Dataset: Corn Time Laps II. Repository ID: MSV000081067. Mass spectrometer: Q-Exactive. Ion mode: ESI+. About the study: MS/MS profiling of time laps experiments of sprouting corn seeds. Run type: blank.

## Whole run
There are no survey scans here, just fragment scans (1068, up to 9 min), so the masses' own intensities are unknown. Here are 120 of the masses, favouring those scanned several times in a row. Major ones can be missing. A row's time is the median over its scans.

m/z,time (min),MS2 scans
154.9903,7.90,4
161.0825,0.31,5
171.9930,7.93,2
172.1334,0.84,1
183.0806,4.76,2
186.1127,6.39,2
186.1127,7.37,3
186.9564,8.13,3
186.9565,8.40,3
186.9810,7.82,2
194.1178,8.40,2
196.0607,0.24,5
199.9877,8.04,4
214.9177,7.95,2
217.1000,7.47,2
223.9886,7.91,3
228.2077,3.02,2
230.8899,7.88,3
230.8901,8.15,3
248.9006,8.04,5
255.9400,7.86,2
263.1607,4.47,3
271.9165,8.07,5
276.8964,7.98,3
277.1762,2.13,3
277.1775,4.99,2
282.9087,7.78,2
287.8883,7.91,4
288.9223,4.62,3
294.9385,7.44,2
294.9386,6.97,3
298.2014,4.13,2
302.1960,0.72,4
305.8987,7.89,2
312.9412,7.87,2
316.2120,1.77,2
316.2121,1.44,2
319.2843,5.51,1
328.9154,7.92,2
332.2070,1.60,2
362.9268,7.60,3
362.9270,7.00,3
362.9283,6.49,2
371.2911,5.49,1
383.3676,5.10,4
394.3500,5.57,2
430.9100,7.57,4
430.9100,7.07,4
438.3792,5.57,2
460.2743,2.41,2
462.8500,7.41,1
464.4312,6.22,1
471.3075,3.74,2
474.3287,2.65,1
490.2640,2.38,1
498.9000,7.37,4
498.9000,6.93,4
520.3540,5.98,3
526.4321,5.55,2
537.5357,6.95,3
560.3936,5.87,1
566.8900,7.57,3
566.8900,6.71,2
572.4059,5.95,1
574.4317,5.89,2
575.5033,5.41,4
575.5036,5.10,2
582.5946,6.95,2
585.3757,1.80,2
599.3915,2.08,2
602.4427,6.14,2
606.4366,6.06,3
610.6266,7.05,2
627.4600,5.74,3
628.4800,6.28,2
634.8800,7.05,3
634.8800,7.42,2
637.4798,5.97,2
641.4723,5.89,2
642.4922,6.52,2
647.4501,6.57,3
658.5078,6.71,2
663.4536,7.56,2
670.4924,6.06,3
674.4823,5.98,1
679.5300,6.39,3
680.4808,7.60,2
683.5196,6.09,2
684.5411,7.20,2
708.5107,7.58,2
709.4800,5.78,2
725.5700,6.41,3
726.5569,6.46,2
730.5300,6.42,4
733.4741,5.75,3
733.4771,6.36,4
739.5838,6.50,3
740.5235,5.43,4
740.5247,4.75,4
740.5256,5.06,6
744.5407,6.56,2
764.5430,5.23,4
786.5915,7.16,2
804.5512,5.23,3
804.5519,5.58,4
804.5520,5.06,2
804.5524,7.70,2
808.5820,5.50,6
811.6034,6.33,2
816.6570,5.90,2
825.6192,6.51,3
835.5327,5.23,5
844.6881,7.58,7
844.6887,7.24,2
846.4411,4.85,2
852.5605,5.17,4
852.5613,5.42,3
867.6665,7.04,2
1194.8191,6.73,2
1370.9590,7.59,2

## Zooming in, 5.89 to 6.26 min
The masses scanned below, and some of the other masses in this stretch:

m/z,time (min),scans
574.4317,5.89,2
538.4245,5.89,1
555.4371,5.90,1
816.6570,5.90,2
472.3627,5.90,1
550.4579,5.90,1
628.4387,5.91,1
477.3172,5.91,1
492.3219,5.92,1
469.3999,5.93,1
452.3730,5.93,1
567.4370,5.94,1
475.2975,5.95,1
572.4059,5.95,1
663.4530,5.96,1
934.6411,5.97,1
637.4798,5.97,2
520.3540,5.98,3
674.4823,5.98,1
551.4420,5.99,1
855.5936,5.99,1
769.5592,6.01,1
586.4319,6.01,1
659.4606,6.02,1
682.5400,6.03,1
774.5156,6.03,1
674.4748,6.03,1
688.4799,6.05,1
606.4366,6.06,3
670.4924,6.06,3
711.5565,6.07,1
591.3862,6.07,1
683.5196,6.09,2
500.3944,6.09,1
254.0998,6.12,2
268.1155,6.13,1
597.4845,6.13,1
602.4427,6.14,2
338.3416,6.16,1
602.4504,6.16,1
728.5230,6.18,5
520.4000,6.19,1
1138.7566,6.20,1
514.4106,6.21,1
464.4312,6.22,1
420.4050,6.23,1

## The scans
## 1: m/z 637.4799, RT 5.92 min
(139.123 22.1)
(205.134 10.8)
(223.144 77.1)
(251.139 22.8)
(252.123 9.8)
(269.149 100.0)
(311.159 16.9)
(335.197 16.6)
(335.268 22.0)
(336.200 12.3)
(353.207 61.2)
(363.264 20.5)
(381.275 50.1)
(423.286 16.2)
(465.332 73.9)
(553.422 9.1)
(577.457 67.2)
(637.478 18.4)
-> C36H65N2O7+; most likely C36H64N2O7 as [M+H]+. No structure assigned. This ion alone may not settle the call. (p = 0.79).
Peak assignments: 637.478 C36H65N2O7+ precursor; 577.457 C34H61N2O5+ loss of C2H4O2; 553.422 C31H57N2O6+ loss of C5H8O; 465.332 C26H45N2O5+; 423.286 C23H39N2O5+; 381.275 C21H37N2O4+; 363.264 C21H35N2O3+; 353.207 C18H29N2O5+; 336.200 C15H30NO7+; 335.268 C20H35N2O2+; 335.197 C18H27N2O4+; 311.159 C15H23N2O5+; 269.149 C13H21N2O4+; 252.123 C13H18NO4+; 251.139 C13H19N2O3+; 223.144 C12H19N2O2+; 205.134 C12H17N2O+; 139.123 C8H15N2+

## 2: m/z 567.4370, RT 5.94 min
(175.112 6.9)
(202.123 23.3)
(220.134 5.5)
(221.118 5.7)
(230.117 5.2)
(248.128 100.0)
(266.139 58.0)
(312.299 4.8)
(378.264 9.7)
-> Ion formula probably C32H59N2O6+. (p = 0.66).
Peak assignments: 378.264 C22H36NO4+; 266.139 C14H20NO4+; 248.128 C14H18NO3+; 230.117 C14H16NO2+; 221.118 C13H17O3+; 220.134 C13H18NO2+; 202.123 C13H16NO+; 175.112 C12H15O+

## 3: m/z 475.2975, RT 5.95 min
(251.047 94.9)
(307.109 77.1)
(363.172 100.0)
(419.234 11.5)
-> [M+H]+ of C28H43O4P; best candidate, uncertain: bis(2,4-ditert-butylphenyl) hydrogen phosphate, CC(C)(C)c1ccc(OP(=O)(O)Oc2ccc(C(C)(C)C)cc2C(C)(C)C)c(C(C)(C)C)c1. (p = 0.59). Likely class: Organic phosphoric acids and derivatives.
Possible structures for C28H43O4P [M+H]+ (probability): bis(2,4-ditert-butylphenyl) hydrogen phosphate, CC(C)(C)c1ccc(OP(=O)(O)Oc2ccc(C(C)(C)C)cc2C(C)(C)C)c(C(C)(C)C)c1, p=0.59; not listed, p=0.41
Peak assignments: 419.234 C24H36O4P+ loss of C4H8; 363.172 C20H28O4P+; 307.109 C16H20O4P+; 251.047 C12H12O4P+

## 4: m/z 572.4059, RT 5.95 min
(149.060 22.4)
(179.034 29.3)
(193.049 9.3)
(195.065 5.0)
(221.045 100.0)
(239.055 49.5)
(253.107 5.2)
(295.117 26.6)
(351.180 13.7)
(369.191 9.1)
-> Ranked ion formulas (unconfirmed): C31H59NO6P+, score 0.29. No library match.

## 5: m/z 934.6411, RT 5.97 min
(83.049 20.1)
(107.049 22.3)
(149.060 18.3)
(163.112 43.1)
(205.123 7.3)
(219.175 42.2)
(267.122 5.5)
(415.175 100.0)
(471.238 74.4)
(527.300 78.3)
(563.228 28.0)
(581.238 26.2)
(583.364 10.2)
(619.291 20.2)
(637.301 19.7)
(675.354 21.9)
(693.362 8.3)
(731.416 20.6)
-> Likely CC(C)(C)c1cc(CCC(=O)OCC(CO)(COC(=O)CCc2cc(C(C)(C)C)c(O)c(C(C)(C)C)c2)COC(=O)CCc2cc(C(C)(C)C)c(O)c(C(C)(C)C)c2)cc(C(C)(C)C)c1O (C56H84O10, [M+NH4]+). (p = 0.75).
Possible structures for C56H84O10 [M+NH4]+ (probability): CC(C)(C)c1cc(CCC(=O)OCC(CO)(COC(=O)CCc2cc(C(C)(C)C)c(O)c(C(C)(C)C)c2)COC(=O)CCc2cc(C(C)(C)C)c(O)c(C(C)(C)C)c2)cc(C(C)(C)C)c1O, p=0.75; not listed, p=0.25
Peak assignments: 693.362 C40H53O10+; 637.301 C36H45O10+; 583.364 C35H51O7+; 581.238 C32H37O10+; 527.300 C31H43O7+; 471.238 C27H35O7+; 415.175 C23H27O7+; 267.122 C14H19O5+; 219.175 C15H23O+ (*Cc1cc(C(C)(C)C)c(O)c(C(C)(C)C)c1); 205.123 C13H17O2+; 163.112 C11H15O+; 149.060 C9H9O2+; 107.049 C7H7O+ hydroxybenzyl; 83.049 C5H7O+

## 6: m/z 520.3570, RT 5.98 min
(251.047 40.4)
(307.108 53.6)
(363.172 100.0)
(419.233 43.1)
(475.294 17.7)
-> [M+NH4]+ of C30H47O4P; best candidate, uncertain: bis(2,4-ditert-butylphenyl) ethyl phosphate, CCOP(=O)(Oc1ccc(C(C)(C)C)cc1C(C)(C)C)Oc1ccc(C(C)(C)C)cc1C(C)(C)C. (p = 0.64).
Possible structures for C30H47O4P [M+NH4]+ (probability): bis(2,4-ditert-butylphenyl) ethyl phosphate, CCOP(=O)(Oc1ccc(C(C)(C)C)cc1C(C)(C)C)Oc1ccc(C(C)(C)C)cc1C(C)(C)C, p=0.64; not listed, p=0.36
Peak assignments: 419.233 C24H36O4P+; 363.172 C20H28O4P+; 307.108 C16H20O4P+; 251.047 C12H12O4P+

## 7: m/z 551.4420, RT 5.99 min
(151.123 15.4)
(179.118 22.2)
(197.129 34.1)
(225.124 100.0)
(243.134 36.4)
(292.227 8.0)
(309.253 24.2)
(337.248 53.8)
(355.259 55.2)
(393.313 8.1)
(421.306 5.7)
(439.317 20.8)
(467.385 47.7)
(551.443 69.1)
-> Ion formula probably C32H59N2O5+. (p = 0.76). Likely class: Carboxylic acids and derivatives.
Peak assignments: 551.443 C32H59N2O5+ precursor; 467.385 C27H51N2O4+ loss of C5H8O; 439.317 C24H43N2O5+; 421.306 C24H41N2O4+; 393.313 C23H41N2O3+; 355.259 C19H35N2O4+; 337.248 C19H33N2O3+; 309.253 C18H33N2O2+; 292.227 C18H30NO2+; 243.134 C11H19N2O4+; 225.124 C11H17N2O3+; 197.129 C10H17N2O2+; 179.118 C10H15N2O+; 151.123 C9H15N2+

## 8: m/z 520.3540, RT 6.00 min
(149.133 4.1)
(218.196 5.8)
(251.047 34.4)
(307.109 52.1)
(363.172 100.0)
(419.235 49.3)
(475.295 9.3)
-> [M+NH4]+ of C30H47O4P; best candidate, uncertain: bis(2,4-ditert-butylphenyl) ethyl phosphate, CCOP(=O)(Oc1ccc(C(C)(C)C)cc1C(C)(C)C)Oc1ccc(C(C)(C)C)cc1C(C)(C)C. (p = 0.64).
Possible structures for C30H47O4P [M+NH4]+ (probability): bis(2,4-ditert-butylphenyl) ethyl phosphate, CCOP(=O)(Oc1ccc(C(C)(C)C)cc1C(C)(C)C)Oc1ccc(C(C)(C)C)cc1C(C)(C)C, p=0.64; not listed, p=0.36
Peak assignments: 475.295 C28H44O4P+ loss of C2H7N; 419.235 C24H36O4P+; 363.172 C20H28O4P+; 307.109 C16H20O4P+; 251.047 C12H12O4P+; 149.133 C11H17+

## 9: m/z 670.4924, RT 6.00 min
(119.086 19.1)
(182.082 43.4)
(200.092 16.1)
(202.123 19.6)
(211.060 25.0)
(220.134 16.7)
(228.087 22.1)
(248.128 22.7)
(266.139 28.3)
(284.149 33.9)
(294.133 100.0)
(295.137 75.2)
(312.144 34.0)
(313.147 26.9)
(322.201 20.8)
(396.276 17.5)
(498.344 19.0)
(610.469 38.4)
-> Mass differences fit C2H4O2 to 610.469. Small ions: 119.086 C9H11+. Ranked ion formulas (unconfirmed): C37H68NO9+, score 0.16. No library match.

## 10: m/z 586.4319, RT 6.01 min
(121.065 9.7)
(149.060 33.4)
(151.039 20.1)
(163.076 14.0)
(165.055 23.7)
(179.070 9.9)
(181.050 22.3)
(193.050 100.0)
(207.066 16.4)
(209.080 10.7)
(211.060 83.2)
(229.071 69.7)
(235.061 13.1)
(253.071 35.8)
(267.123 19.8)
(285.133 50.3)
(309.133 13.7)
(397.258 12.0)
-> C32H60NO8+; most likely C32H56O8 as [M+NH4]+. No structure assigned. (p = 0.73).
Peak assignments: 397.258 C22H37O6+; 309.133 C16H21O6+; 285.133 C14H21O6+; 267.123 C14H19O5+; 253.071 C12H13O6+; 235.061 C12H11O5+; 229.071 C10H13O6+; 211.060 C10H11O5+; 209.080 C11H13O4+; 207.066 C11H11O4+; 193.050 C10H9O4+; 181.050 C9H9O4+; 179.070 C10H11O3+; 165.055 C9H9O3+; 163.076 C10H11O2+; 151.039 C8H7O3+; 149.060 C9H9O2+; 121.065 C8H9O+

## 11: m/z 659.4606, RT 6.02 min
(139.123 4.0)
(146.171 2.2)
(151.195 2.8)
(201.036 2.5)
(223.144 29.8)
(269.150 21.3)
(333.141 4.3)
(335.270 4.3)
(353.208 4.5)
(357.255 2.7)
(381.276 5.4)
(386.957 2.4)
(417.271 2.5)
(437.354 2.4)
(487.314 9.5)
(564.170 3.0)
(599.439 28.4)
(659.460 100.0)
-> Appears at about the same time as scan 1, and the two masses fit one molecule, C36H64N2O7, as [M+H]+ there and [M+Na]+ here. That would make the ion C36H64N2NaO7+.
Peak assignments: 659.460 C36H64N2NaO7+ precursor; 599.439 C34H60N2NaO5+ loss of C2H4O2; 487.314 C26H44N2NaO5+; 417.271 C22H38N2NaO4+; 223.144 C12H19N2O2+; 201.036 C6H10NaO6+; 139.123 C8H15N2+

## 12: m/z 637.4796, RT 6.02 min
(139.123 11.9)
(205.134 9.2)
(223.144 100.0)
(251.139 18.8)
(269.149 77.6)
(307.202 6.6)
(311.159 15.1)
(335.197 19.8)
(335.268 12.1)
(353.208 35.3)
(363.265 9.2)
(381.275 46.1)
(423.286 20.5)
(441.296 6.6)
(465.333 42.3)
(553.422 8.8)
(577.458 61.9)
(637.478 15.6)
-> C36H65N2O7+; most likely C36H64N2O7 as [M+H]+. No structure assigned. This ion alone may not settle the call. (p = 0.76).
Peak assignments: 637.478 C36H65N2O7+ precursor; 577.458 C34H61N2O5+ loss of C2H4O2; 553.422 C31H57N2O6+ loss of C5H8O; 465.333 C26H45N2O5+; 441.296 C23H41N2O6+; 423.286 C23H39N2O5+; 381.275 C21H37N2O4+; 363.265 C21H35N2O3+; 353.208 C18H29N2O5+; 335.268 C20H35N2O2+; 335.197 C18H27N2O4+; 311.159 C15H23N2O5+; 307.202 C17H27N2O3+; 269.149 C13H21N2O4+; 251.139 C13H19N2O3+; 223.144 C12H19N2O2+; 205.134 C12H17N2O+; 139.123 C8H15N2+

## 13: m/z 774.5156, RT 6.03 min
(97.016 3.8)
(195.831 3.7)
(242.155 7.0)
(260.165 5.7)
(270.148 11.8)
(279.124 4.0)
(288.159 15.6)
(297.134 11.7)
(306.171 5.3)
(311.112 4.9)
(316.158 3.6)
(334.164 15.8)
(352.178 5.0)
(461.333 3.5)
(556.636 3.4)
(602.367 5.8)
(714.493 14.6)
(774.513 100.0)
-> Mass differences fit C2H4O2 to 714.493. Formula: undetermined. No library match.

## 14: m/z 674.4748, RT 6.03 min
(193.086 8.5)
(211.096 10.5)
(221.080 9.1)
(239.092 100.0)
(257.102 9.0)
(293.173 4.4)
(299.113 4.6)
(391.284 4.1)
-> Ranked ion formulas (unconfirmed): C34H70NNaO8P+, score 0.22; C38H64N3O7+, score 0.08. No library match.

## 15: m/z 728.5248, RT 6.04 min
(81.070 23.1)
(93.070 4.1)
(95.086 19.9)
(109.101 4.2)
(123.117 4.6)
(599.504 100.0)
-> Likely CCCCCC=CCC=CCCCCCCCC(=O)OCC(COP(=O)(O)OC)OC(=O)CCCCCCCC=CCC=CCCCCC or a close isomer (C40H71O8P, [M+NH4]+). (p = 0.72).
Peak assignments: 599.504 C39H67O4+; 123.117 C9H15+; 109.101 C8H13+; 95.086 C7H11+; 93.070 C7H9+; 81.070 C6H9+

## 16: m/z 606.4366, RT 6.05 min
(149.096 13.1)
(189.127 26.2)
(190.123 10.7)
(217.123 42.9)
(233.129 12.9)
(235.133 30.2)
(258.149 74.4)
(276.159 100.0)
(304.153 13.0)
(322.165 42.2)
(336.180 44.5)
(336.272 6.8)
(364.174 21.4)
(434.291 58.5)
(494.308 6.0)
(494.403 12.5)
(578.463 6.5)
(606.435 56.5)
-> Ranked ion formulas (unconfirmed): C35H60NO7+, score 0.74. If C35H60NO7+: fragments: 434.291 C25H40NO5+, 364.174 C19H26NO6+, 336.180 C18H26NO5+, 322.165 C17H24NO5+, 304.153 C17H22NO4+, 276.159 C16H22NO3+, 258.149 C16H20NO2+, 235.133 C14H19O3+, 217.123 C14H17O2+, 190.123 C12H16NO+, 189.127 C13H17O+, 149.096 C10H13O+. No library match.

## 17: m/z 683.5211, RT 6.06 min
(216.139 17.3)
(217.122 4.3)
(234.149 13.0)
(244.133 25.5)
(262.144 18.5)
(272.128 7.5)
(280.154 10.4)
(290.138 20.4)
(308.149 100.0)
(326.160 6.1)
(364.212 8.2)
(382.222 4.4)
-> Ion formula probably C38H71N2O8+. (p = 0.58).
Peak assignments: 382.222 C20H32NO6+; 364.212 C20H30NO5+; 326.160 C16H24NO6+; 308.149 C16H22NO5+; 290.138 C16H20NO4+; 280.154 C15H22NO4+; 272.128 C16H18NO3+; 262.144 C15H20NO3+; 244.133 C15H18NO2+; 234.149 C14H20NO2+; 217.122 C14H17O2+; 216.139 C14H18NO+

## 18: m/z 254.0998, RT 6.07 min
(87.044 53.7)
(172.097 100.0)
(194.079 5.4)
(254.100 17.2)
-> [M+Na]+ of C10H17NO5; best candidate, uncertain: 2-[acetyl(2-acetyloxyethyl)amino]ethyl acetate, CC(=O)OCCN(CCOC(C)=O)C(C)=O. (p = 0.65). Likely class: Carboxylic acids and derivatives.
Possible structures for C10H17NO5 [M+Na]+ (probability): 2-[acetyl(2-acetyloxyethyl)amino]ethyl acetate, CC(=O)OCCN(CCOC(C)=O)C(C)=O, p=0.65; not listed, p=0.35
Peak assignments: 254.100 C10H17NNaO5+ precursor; 194.079 C8H13NNaO3+ loss of C2H4O2; 172.097 C8H14NO3+ loss of C2H3NaO2; 87.044 C4H7O2+

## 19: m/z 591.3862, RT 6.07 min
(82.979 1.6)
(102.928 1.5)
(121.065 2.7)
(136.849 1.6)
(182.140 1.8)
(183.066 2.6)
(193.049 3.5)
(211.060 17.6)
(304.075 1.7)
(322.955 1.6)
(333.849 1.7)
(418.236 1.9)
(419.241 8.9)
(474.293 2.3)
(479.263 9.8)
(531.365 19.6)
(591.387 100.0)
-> Appears at about the same time as scan 10, and together they fit one molecule, C32H56O8, as [M+NH4]+ there and [M+Na]+ here. The ion is then C32H56NaO8+.
Peak assignments: 591.387 C32H56NaO8+ precursor; 531.365 C30H52NaO6+ loss of C2H4O2; 479.263 C24H40NaO8+; 474.293 C26H43NaO6+•; 419.241 C22H36NaO6+; 211.060 C10H11O5+; 193.049 C10H9O4+; 183.066 C9H11O4+; 121.065 C8H9O+

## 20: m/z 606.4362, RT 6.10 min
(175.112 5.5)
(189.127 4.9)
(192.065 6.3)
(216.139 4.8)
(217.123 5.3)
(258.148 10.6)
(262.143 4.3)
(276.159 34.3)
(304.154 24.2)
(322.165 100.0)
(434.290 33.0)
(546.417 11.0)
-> Mass differences fit C2H4O2 to 546.417. Ranked ion formulas (unconfirmed): C35H60NO7+, score 0.71. If C35H60NO7+: peaks explained: 546.417 C33H56NO5+, 434.290 C25H40NO5+, 322.165 C17H24NO5+, 304.154 C17H22NO4+, 276.159 C16H22NO3+, 262.143 C15H20NO3+, 258.148 C16H20NO2+, 217.123 C14H17O2+, 216.139 C14H18NO+, 192.065 C10H10NO3+, 189.127 C13H17O+, 175.112 C12H15O+. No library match.

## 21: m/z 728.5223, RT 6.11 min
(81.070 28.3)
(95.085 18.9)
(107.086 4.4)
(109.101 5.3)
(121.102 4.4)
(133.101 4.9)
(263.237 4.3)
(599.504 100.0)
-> Likely CCCCCC=CCC=CCCCCCCCC(=O)OCC(COP(=O)(O)OC)OC(=O)CCCCCCCC=CCC=CCCCCC or a close isomer (C40H71O8P, [M+NH4]+). (p = 0.73).
Peak assignments: 599.504 C39H67O4+; 263.237 C18H31O+; 133.101 C10H13+; 121.102 C9H13+; 109.101 C8H13+; 107.086 C8H11+; 95.085 C7H11+; 81.070 C6H9+

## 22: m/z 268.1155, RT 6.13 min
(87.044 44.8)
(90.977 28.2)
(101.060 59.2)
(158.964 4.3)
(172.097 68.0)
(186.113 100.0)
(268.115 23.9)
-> C11H19NNaO5+; most likely C11H19NO5 as [M+Na]+. No structure assigned. (p = 0.81). Likely class: Carboxylic acids and derivatives. This ion alone may not settle the call.
Peak assignments: 268.115 C11H19NNaO5+ precursor; 186.113 C9H16NO3+ loss of C2H3NaO2; 172.097 C8H14NO3+ loss of C3H5NaO2; 101.060 C5H9O2+; 87.044 C4H7O2+

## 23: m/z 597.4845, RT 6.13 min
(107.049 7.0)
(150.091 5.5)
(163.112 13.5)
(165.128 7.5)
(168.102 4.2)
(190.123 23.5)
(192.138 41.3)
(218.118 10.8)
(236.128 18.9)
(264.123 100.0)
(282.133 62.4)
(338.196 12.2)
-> Ion formula probably C34H65N2O6+. This ion alone may not settle the call. (p = 0.66).
Peak assignments: 282.133 C14H20NO5+; 264.123 C14H18NO4+; 236.128 C13H18NO3+; 218.118 C13H16NO2+; 192.138 C12H18NO+; 190.123 C12H16NO+; 168.102 C9H14NO2+; 165.128 C11H17O+; 163.112 C11H15O+; 150.091 C9H12NO+; 107.049 C7H7O+

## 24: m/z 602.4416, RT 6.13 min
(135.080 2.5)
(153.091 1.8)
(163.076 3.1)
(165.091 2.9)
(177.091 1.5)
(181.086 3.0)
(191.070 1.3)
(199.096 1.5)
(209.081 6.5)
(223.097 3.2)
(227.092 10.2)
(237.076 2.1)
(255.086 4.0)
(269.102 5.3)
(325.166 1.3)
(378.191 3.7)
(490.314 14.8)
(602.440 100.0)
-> Ion formula probably C34H61NNaO6+. This scan alone may not settle the call. (p = 0.71).
Peak assignments: 602.440 C34H61NNaO6+ precursor; 490.314 C26H45NNaO6+; 378.191 C18H29NNaO6+; 325.166 C17H25O6+; 269.102 C13H17O6+; 255.086 C12H15O6+; 237.076 C12H13O5+; 227.092 C11H15O5+; 223.097 C12H15O4+; 209.081 C11H13O4+; 199.096 C10H15O4+; 191.070 C11H11O3+; 181.086 C10H13O3+; 177.091 C11H13O2+; 165.091 C10H13O2+; 163.076 C10H11O2+; 153.091 C9H13O2+; 135.080 C9H11O+

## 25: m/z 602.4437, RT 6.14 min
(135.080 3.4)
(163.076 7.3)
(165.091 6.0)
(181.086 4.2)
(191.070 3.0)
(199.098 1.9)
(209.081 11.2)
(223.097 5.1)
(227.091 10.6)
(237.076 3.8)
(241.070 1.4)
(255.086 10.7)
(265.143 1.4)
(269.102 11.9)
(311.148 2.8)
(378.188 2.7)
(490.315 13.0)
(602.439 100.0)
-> Ranked ion formulas (unconfirmed): C36H60NO6+, score 0.47. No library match.

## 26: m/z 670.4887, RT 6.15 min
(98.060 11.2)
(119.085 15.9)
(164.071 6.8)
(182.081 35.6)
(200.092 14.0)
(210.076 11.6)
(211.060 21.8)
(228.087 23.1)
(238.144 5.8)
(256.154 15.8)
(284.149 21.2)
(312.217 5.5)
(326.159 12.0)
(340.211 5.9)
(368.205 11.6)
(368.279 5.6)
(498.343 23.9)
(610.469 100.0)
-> Mass differences fit C2H4O2 to 610.469. Ranked ion formulas (unconfirmed): C37H68NO9+, score 0.57. If C37H68NO9+: fragment formulas: 610.469 C35H64NO7+, 498.343 C27H48NO7+, 368.279 C21H38NO4+, 340.211 C18H30NO5+, 326.159 C16H24NO6+, 312.217 C17H30NO4+, 284.149 C14H22NO5+, 256.154 C13H22NO4+, 238.144 C13H20NO3+, 228.087 C10H14NO5+, 211.060 C10H11O5+, 210.076 C10H12NO4+, 200.092 C9H14NO4+, 182.081 C9H12NO3+, 164.071 C9H10NO2+, 119.085 C9H11+. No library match.

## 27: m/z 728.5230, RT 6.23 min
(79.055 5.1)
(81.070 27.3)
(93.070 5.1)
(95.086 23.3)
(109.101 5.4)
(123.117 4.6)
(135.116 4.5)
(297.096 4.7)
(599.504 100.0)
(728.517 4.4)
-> Likely CCCCCC=CCC=CCCCCCCCC(=O)OCC(COP(=O)(O)OC)OC(=O)CCCCCCCC=CCC=CCCCCC or a close isomer (C40H71O8P, [M+NH4]+). (p = 0.71).
Peak assignments: 728.517 C40H75NO8P+ precursor; 599.504 C39H67O4+; 135.116 C10H15+; 123.117 C9H15+; 109.101 C8H13+; 95.086 C7H11+; 93.070 C7H9+; 81.070 C6H9+; 79.055 C6H7+

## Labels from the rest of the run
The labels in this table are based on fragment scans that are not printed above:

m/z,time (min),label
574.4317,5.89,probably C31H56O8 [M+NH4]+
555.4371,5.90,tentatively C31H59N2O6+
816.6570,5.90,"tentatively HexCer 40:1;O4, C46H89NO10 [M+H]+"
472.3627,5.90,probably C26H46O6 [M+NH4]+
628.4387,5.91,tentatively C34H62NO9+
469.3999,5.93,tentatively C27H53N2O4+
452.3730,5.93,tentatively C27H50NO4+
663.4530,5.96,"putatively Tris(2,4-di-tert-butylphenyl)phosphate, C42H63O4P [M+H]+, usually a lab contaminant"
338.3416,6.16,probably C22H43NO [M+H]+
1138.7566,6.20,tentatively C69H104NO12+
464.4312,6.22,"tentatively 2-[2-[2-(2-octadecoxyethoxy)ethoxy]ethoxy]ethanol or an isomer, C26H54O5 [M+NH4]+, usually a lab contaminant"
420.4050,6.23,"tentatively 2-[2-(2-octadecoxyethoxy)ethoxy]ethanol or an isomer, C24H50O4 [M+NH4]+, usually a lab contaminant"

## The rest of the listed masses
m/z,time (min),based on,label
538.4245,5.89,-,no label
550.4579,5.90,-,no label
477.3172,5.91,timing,probably [M+Na]+ of the molecule that gives 472.3627 (C26H46O6)
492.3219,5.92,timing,"probably [M+NH4]+ of the molecule that gives 475.2975 (C28H43O4P), usually a lab contaminant"
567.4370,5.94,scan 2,tentatively C32H59N2O6+
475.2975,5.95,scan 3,"tentatively bis(2,4-ditert-butylphenyl) hydrogen phosphate, C28H43O4P [M+H]+, usually a lab contaminant"
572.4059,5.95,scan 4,no label
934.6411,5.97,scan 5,"likely CC(C)(C)c1cc(CCC(=O)OCC(CO)(COC(=O)CCc2cc(C(C)(C)C)c(O)c(C(C)(C)C)c2)COC(=O)CCc2cc(C(C)(C)C)c(O)c(C(C)(C)C)c2)cc(C(C)(C)C)c1O, C56H84O10 [M+NH4]+, usually a lab contaminant"
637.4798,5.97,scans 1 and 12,probably C36H64N2O7 [M+H]+
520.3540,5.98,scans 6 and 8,"tentatively bis(2,4-ditert-butylphenyl) ethyl phosphate, C30H47O4P [M+NH4]+, usually a lab contaminant"
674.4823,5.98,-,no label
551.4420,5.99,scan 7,tentatively C32H59N2O5+
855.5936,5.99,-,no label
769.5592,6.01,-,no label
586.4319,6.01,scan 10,probably C32H56O8 [M+NH4]+
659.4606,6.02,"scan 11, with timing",probably [M+Na]+ of the molecule that gives 637.4798 (C36H64N2O7)
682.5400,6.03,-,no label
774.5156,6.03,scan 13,no label
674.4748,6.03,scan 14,no label
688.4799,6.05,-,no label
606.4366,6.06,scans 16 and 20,no label
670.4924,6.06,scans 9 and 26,no label
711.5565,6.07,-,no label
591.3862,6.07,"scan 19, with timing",probably [M+Na]+ of the molecule that gives 586.4319 (C32H56O8)
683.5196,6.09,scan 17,tentatively C38H71N2O8+
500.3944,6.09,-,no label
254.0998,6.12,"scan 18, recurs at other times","tentatively 2-[acetyl(2-acetyloxyethyl)amino]ethyl acetate, C10H17NO5 [M+Na]+, usually a lab contaminant (perhaps background, or a peak's tail)"
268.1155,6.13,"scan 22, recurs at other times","probably C11H19NO5 [M+Na]+ (perhaps background, or a peak's tail)"
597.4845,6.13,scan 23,tentatively C34H65N2O6+
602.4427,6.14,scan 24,tentatively C34H61NNaO6+
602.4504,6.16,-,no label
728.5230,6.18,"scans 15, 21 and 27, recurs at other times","likely CCCCCC=CCC=CCCCCCCCC(=O)OCC(COP(=O)(O)OC)OC(=O)CCCCCCCC=CCC=CCCCCC or an isomer, C40H71O8P [M+NH4]+ (perhaps background, or a peak's tail)"
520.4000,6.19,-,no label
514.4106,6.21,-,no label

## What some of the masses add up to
- At 5.90 min, 2 masses probably come from one molecule, C26H46O6: 472.3627 [M+NH4]+ and 477.3172 [M+Na]+.
- At 5.95 min, 2 masses probably come from one molecule, tentatively bis(2,4-ditert-butylphenyl) hydrogen phosphate (C28H43O4P), usually a lab contaminant: 475.2975 [M+H]+ and 492.3219 [M+NH4]+.
- At 5.97 min, 2 masses probably come from one molecule, C36H64N2O7: 637.4798 [M+H]+ and 659.4606 [M+Na]+.
- At 6.01 min, 2 masses probably come from one molecule, C32H56O8: 586.4319 [M+NH4]+ and 591.3862 [M+Na]+.